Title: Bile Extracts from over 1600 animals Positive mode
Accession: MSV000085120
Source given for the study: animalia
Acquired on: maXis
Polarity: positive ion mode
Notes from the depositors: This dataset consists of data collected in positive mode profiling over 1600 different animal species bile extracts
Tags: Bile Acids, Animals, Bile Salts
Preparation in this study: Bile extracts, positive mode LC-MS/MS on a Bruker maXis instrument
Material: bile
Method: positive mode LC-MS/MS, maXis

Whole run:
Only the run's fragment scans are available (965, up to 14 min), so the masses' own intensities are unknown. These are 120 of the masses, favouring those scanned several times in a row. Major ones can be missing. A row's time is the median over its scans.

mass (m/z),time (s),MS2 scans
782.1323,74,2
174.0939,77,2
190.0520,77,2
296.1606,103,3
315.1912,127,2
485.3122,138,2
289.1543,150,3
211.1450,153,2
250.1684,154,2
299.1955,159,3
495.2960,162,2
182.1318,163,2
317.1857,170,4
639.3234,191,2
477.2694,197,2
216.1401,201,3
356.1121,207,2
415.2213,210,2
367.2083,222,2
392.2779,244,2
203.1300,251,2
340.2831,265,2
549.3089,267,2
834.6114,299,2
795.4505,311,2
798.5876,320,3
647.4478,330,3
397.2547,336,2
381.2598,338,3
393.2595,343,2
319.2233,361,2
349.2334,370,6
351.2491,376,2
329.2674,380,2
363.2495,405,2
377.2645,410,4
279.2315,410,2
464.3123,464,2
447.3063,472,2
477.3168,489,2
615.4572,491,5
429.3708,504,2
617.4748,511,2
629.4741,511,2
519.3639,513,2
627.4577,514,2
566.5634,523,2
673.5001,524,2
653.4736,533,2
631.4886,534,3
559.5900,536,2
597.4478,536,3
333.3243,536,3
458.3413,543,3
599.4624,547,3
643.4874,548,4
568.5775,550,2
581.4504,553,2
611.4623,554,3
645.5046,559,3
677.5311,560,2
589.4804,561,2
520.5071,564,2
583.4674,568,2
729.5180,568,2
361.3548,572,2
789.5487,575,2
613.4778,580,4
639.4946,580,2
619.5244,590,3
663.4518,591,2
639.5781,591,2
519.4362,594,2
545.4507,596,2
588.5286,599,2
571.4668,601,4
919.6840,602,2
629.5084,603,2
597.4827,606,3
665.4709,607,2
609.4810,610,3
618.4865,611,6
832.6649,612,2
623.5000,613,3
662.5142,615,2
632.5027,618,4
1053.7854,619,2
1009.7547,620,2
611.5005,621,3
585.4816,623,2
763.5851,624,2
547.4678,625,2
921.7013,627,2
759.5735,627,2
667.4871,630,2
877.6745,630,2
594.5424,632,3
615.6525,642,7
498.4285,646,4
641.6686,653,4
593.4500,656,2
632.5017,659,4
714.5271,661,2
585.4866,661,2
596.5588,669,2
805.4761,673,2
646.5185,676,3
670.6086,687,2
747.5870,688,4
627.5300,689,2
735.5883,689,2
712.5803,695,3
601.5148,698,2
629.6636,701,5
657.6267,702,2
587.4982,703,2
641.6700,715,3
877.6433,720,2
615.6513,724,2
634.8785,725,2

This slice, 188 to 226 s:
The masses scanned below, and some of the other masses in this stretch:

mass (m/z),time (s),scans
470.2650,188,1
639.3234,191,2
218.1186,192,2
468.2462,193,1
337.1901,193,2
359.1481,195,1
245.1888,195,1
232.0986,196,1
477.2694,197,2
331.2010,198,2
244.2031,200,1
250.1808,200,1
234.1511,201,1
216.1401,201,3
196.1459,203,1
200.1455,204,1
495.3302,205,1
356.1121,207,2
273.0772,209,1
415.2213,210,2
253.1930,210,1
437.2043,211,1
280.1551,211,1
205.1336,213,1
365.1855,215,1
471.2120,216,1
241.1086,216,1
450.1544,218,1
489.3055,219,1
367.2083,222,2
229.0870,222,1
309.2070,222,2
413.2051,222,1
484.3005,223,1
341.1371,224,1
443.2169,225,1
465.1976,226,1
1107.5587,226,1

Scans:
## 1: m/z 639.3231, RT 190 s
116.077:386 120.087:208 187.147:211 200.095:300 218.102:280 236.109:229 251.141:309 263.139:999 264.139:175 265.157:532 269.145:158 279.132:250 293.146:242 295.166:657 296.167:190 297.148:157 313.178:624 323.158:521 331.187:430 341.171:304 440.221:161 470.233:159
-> Ion formula probably C30H47N4O11+.
Annotated peaks:
  440.221: C17H34N3O10+ (loss of C13H13NO)
  297.148: C19H21O3+
  293.146: C10H21N4O6+
  269.145: C8H21N4O6+
  265.157: C19H21O+
  264.139: C18H18NO+
  263.139: C14H19N2O3+
  236.109: C16H14NO+
  218.102: C9H16NO5+
  187.147: C14H19+
Candidates for C30H46N4O11 [M+H]+, with the chance of each:
  0.14 CC(C)CC(NC(=O)C(NCC(=O)C(O)C(O)C(O)CO)C(C)O)C(=O)NC(Cc1ccccc1)C(=O)N1CCCC1C(=O)O (in silico)
  0.86 other

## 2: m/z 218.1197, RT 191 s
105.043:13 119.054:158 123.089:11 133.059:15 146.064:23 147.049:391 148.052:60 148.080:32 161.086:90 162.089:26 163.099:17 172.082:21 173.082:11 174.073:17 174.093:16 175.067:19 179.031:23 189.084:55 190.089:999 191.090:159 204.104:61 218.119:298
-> Precursor loses C2H4 to 190.089. Ranked ion formulas (unconfirmed): C10H20NO2S+, score 0.57. If right, neutral C10H19NO2S, [M+H]+. Assuming C10H20NO2S+: assigned ions: 204.104 C9H18NO2S+, 190.089 C8H16NO2S+, 147.049 C6H11O2S+. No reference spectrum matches.

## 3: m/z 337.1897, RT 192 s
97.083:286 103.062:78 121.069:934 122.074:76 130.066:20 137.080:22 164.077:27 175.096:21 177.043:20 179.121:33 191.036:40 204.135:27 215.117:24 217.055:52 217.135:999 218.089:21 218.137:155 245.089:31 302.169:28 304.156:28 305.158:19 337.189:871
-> Composition C21H25N2O2+; not identified further. A better scan would help confirm this.

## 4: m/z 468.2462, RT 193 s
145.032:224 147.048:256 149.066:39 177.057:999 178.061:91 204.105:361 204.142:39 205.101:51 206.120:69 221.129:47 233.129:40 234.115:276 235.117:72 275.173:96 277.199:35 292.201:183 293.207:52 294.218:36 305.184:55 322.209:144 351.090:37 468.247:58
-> [M+H]+ of C26H33N3O5; a weak lead is COc1cc(C=CC(=O)NCCCCN(CCCN)C(=O)C=Cc2ccc(O)cc2)ccc1O or something close to it. Likely class: Cinnamic acids and derivatives.
Annotated peaks:
  468.247: C26H34N3O5+ precursor
  322.209: C17H28N3O3+ (loss of C9H6O2)
  305.184: C17H25N2O3+ (loss of C9H9NO2)
  292.201: C16H26N3O2+ (loss of C10H8O3)
  275.173: C16H23N2O2+ (loss of C10H11NO3)
  233.129: C13H17N2O2+
  221.129: C12H17N2O2+
  205.101: C16H13+
Candidates for C26H33N3O5 [M+H]+, with the chance of each:
  0.12 COc1cc(C=CC(=O)NCCCCN(CCCN)C(=O)C=Cc2ccc(O)cc2)ccc1O
  0.11 COc1cc(C=CC(=O)NCCCCNCCCNC(=O)C=Cc2ccc(O)cc2)ccc1O
  0.10 COc1cc(C=CC(=O)N(CCCCN)CCCNC(=O)C=Cc2ccc(O)cc2)ccc1O
  0.05 COc1cc(C=CC(=O)NCCCNCCCCNC(=O)C=Cc2ccc(O)cc2)ccc1O
  0.62 other

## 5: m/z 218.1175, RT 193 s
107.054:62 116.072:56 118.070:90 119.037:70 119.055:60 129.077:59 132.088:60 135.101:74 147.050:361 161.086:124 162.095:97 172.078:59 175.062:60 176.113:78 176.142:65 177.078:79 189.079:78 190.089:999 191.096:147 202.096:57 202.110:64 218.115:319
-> Ion formula probably C13H16NO2+. Some main peaks are unassigned, so the spectrum may be mixed.

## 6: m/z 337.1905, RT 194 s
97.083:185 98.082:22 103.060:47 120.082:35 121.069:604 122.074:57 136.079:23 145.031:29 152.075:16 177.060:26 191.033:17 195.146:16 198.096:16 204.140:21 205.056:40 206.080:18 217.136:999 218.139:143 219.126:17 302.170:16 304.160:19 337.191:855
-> Composition C21H25N2O2+; not identified further. A better scan would help confirm this.

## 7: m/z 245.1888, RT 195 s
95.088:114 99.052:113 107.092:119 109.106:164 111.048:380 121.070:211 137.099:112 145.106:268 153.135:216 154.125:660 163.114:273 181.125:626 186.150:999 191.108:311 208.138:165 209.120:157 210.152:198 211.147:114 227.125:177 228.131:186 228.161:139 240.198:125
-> Precursor loses NH3 to 228.161, H2O + NH3 to 210.152, C3H9NO2 to 154.125. Formula: undetermined. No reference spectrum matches.

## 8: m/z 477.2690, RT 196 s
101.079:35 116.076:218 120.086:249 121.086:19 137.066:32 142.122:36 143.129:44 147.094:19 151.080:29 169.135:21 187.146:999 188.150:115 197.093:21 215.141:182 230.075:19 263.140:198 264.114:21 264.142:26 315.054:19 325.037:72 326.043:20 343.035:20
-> Ion C24H37N4O6+, likely [M+H]+ of C24H36N4O6; structure open. Likely class: Polypeptides.
Annotated peaks:
  263.140: C14H19N2O3+
  187.146: C14H19+
  143.129: C6H15N4+
Candidates for C24H36N4O6 [M+H]+, with the chance of each:
  0.13 CCC(C)C(NC(=O)C(N)C(C)O)C(=O)NC(Cc1ccccc1)C(=O)N1CCCC1C(=O)O (in silico)
  0.08 CC(C)CC(NC(=O)C(N)C(C)O)C(=O)NC(Cc1ccccc1)C(=O)N1CCCC1C(=O)O (in silico)
  0.79 other

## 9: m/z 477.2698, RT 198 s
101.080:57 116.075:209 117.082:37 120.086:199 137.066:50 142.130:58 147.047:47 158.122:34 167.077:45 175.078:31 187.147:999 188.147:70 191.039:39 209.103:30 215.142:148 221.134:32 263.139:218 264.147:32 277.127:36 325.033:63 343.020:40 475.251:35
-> Ion C24H37N4O6+, likely [M+H]+ of C24H36N4O6; structure open. Likely class: Polypeptides.
Annotated peaks:
  263.139: C14H19N2O3+
  215.142: C15H19O+
  187.147: C14H19+
Candidates for C24H36N4O6 [M+H]+, with the chance of each:
  0.13 CCC(C)C(NC(=O)C(N)C(C)O)C(=O)NC(Cc1ccccc1)C(=O)N1CCCC1C(=O)O (in silico)
  0.08 CC(C)CC(NC(=O)C(N)C(C)O)C(=O)NC(Cc1ccccc1)C(=O)N1CCCC1C(=O)O (in silico)
  0.79 other

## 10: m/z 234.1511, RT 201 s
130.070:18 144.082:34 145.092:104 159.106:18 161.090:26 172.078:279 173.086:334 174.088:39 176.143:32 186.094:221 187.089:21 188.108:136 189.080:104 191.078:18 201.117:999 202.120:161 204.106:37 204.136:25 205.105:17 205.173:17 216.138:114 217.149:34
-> Precursor loses C2H6O to 188.108. Ranked ion formulas (unconfirmed): C11H24NO2S+, score 0.78. If right, neutral C11H23NO2S, [M+H]+. Assuming C11H24NO2S+: peaks explained: 188.108 C9H18NOS+, 186.094 C9H16NOS+, 172.078 C8H14NOS+. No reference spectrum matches.

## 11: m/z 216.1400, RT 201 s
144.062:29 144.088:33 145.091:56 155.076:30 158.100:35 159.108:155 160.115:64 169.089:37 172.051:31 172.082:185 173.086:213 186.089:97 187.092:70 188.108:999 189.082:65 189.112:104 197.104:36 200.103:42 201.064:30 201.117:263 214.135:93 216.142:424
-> Precursor loses C2H4 to 188.108. Ranked ion formulas (unconfirmed): C11H22NOS+, score 0.39. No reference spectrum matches.

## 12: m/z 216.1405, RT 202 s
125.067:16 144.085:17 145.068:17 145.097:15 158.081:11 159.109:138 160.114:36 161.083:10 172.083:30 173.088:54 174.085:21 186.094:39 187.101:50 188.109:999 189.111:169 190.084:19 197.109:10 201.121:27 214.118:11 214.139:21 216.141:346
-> Precursor loses C2H4 to 188.109. Ranked ion formulas (unconfirmed): C11H22NOS+, score 0.71. If right, neutral C11H21NOS, [M+H]+. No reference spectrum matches.

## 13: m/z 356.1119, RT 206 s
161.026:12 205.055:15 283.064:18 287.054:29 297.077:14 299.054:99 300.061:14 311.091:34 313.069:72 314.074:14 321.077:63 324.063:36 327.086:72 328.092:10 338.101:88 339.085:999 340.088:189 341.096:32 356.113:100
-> Composition C19H18NO6+; not identified further.
Annotated peaks:
  356.113: C19H18NO6+ precursor
  339.085: C19H15O6+ (loss of NH3)
  338.101: C19H16NO5+ (loss of H2O)
  327.086: C18H15O6+ (loss of CH3N)
  321.077: C19H13O5+ (loss of H2O + NH3)
  313.069: C17H13O6+ (loss of C2H5N)
  299.054: C16H11O6+ (loss of C3H7N)

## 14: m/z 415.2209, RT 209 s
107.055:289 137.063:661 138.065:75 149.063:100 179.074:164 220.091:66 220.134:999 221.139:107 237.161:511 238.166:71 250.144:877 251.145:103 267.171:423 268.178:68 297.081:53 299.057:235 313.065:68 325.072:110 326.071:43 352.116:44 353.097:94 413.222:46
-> Ion C23H31N2O5+, likely [M+H]+ of C23H30N2O5; structure open.
Annotated peaks:
  250.144: C14H20NO3+ (loss of C9H11NO2)
  220.134: C13H18NO2+ (loss of C10H13NO3)
Candidates for C23H30N2O5 [M+H]+, with the chance of each:
  0.20 COc1cc(CCC(=O)NCCCCNC(=O)CCc2ccc(O)cc2)ccc1O (in silico)
  0.80 other

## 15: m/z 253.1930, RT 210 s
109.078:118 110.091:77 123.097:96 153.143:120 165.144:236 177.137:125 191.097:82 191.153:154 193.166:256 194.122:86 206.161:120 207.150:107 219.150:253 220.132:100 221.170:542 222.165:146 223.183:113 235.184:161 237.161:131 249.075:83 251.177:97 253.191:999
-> Precursor loses H2O to 235.184, CH2O to 223.183, C2H6O to 207.150. Formula: undetermined. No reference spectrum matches.

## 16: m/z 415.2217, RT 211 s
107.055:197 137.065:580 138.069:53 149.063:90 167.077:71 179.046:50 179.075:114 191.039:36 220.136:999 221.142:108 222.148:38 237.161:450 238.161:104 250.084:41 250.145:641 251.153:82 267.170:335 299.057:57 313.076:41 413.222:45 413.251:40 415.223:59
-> Ion C23H31N2O5+, likely [M+H]+ of C23H30N2O5; structure open. Some main peaks are unassigned, so the spectrum may be mixed.

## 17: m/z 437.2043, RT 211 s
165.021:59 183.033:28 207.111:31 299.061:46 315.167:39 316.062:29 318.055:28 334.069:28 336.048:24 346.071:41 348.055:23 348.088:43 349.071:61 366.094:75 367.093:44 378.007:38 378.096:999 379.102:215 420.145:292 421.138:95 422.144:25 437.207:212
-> Comes out with scan 14, and together they fit one molecule, C23H30N2O5, as [M+H]+ there and [M+Na]+ here. That would make the ion C23H30N2NaO5+.

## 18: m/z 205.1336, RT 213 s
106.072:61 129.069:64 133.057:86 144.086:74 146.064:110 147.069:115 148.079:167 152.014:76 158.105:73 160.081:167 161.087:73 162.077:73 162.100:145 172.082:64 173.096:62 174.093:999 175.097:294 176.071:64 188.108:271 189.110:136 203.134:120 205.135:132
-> Ion formula probably C12H17N2O+. Some main peaks are unassigned, so the spectrum may be mixed.

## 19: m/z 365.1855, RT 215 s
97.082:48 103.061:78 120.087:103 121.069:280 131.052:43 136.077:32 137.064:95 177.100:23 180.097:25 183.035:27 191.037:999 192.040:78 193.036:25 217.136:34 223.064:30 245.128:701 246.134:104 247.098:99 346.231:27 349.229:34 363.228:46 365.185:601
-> Ion formula probably C22H25N2O3+.
Annotated peaks:
  365.185: C22H25N2O3+ precursor
  245.128: C14H17N2O2+ (loss of C8H8O)
Candidates for C22H24N2O3 [M+H]+, with the chance of each:
  0.21 CC(C)c1c(Cc2ccccc2)n(COCc2ccccc2)c(=O)[nH]c1=O
  0.79 other

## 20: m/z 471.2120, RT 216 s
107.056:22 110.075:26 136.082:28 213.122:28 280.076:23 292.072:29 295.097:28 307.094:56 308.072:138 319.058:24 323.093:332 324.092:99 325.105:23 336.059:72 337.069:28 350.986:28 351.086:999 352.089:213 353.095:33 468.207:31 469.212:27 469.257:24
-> Ion formula probably C25H36NaO5S+. Another ion of the same compound would help confirm this. Some main peaks are unassigned, so the spectrum may be mixed.

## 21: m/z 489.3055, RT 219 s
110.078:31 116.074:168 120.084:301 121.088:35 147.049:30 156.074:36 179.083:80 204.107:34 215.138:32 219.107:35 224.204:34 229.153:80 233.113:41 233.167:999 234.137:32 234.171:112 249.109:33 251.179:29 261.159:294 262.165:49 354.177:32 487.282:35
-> Ion C26H41N4O5+, likely [M+H]+ of C26H40N4O5; structure open. Some main peaks are unassigned, so the spectrum may be mixed.

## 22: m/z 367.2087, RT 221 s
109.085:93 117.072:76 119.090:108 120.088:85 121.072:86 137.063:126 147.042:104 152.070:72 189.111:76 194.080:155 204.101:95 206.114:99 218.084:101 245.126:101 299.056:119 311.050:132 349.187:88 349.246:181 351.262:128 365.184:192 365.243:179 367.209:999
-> Ion formula probably C20H31O6+. A better scan would help confirm this.

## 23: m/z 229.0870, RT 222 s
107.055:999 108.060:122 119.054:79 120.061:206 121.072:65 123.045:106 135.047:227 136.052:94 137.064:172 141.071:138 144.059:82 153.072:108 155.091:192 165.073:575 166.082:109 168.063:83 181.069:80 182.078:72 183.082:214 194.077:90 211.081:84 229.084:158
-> Ion formula probably C14H13O3+. Some main peaks are unassigned, so the spectrum may be mixed.

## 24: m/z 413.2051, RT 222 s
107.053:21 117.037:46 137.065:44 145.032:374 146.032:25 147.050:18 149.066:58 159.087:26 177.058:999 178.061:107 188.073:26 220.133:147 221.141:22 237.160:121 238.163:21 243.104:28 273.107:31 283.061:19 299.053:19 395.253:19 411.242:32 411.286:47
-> Ion C23H29N2O5+, likely [M+H]+ of C23H28N2O5; structure open. Likely class: Cinnamic acids and derivatives.
Annotated peaks:
  237.160: C13H21N2O2+ (loss of C10H8O3)
  220.133: C13H18NO2+ (loss of C10H11NO3)
Candidates for C23H28N2O5 [M+H]+, with the chance of each:
  0.16 COc1cc(C=CC(=O)NCCCCNC(=O)CCc2ccc(O)cc2)ccc1O (in silico)
  0.04 COc1cc(C=CC(=O)N(CCCCN)C(=O)CCc2ccc(O)cc2)ccc1O (in silico)
  0.80 other

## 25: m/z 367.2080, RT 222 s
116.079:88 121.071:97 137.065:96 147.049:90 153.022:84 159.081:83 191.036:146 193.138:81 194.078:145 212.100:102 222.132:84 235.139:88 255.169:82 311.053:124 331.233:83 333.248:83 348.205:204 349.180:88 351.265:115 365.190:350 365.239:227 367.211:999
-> Ion formula probably C20H31O6+. A better scan would help confirm this.

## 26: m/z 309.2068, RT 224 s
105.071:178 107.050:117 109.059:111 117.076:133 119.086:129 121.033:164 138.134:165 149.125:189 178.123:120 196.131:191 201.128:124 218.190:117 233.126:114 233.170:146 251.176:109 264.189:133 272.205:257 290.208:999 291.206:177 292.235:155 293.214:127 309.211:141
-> Formula: undetermined. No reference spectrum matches.

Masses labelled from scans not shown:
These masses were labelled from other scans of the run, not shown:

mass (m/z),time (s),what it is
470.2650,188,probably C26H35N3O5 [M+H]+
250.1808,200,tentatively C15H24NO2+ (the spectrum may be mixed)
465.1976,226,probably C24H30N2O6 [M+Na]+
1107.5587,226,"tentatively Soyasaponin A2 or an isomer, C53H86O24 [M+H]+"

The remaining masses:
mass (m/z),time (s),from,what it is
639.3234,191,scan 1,tentatively C30H47N4O11+
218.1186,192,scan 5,tentatively C13H16NO2+ (the spectrum may be mixed)
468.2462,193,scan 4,"tentatively COc1cc(C=CC(=O)NCCCCN(CCCN)C(=O)C=Cc2ccc(O)cc2)ccc1O or an isomer, C26H33N3O5 [M+H]+"
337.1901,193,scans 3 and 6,probably C21H25N2O2+
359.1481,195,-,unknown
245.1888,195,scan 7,unknown
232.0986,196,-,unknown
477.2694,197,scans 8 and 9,probably C24H36N4O6 [M+H]+
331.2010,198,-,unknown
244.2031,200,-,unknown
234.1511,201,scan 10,unknown
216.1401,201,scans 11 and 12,unknown
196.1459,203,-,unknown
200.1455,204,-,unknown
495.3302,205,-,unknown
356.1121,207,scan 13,C19H18NO6+
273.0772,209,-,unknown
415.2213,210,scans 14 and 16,probably C23H30N2O5 [M+H]+
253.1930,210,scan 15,unknown
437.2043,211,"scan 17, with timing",probably [M+Na]+ of the molecule that gives 415.2213 (C23H30N2O5)
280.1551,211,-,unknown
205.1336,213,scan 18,tentatively C12H17N2O+ (the spectrum may be mixed)
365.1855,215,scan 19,tentatively C22H25N2O3+
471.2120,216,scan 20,tentatively C25H36NaO5S+ (the spectrum may be mixed)
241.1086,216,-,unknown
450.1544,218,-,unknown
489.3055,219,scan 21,probably C26H40N4O5 [M+H]+ (the spectrum may be mixed)
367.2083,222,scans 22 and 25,tentatively C20H31O6+
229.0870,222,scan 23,tentatively C14H13O3+ (the spectrum may be mixed)
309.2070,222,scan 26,unknown
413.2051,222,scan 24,probably C23H28N2O5 [M+H]+
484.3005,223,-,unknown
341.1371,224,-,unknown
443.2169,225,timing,probably [M+H]+ of the molecule that gives 465.1976 (C24H30N2O6)

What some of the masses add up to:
- At 210 s, 2 masses probably come from one molecule, C23H30N2O5: 415.2213 [M+H]+ and 437.2043 [M+Na]+.
- At 226 s, 2 masses probably come from one molecule, C24H30N2O6: 465.1976 [M+Na]+ and 443.2169 [M+H]+.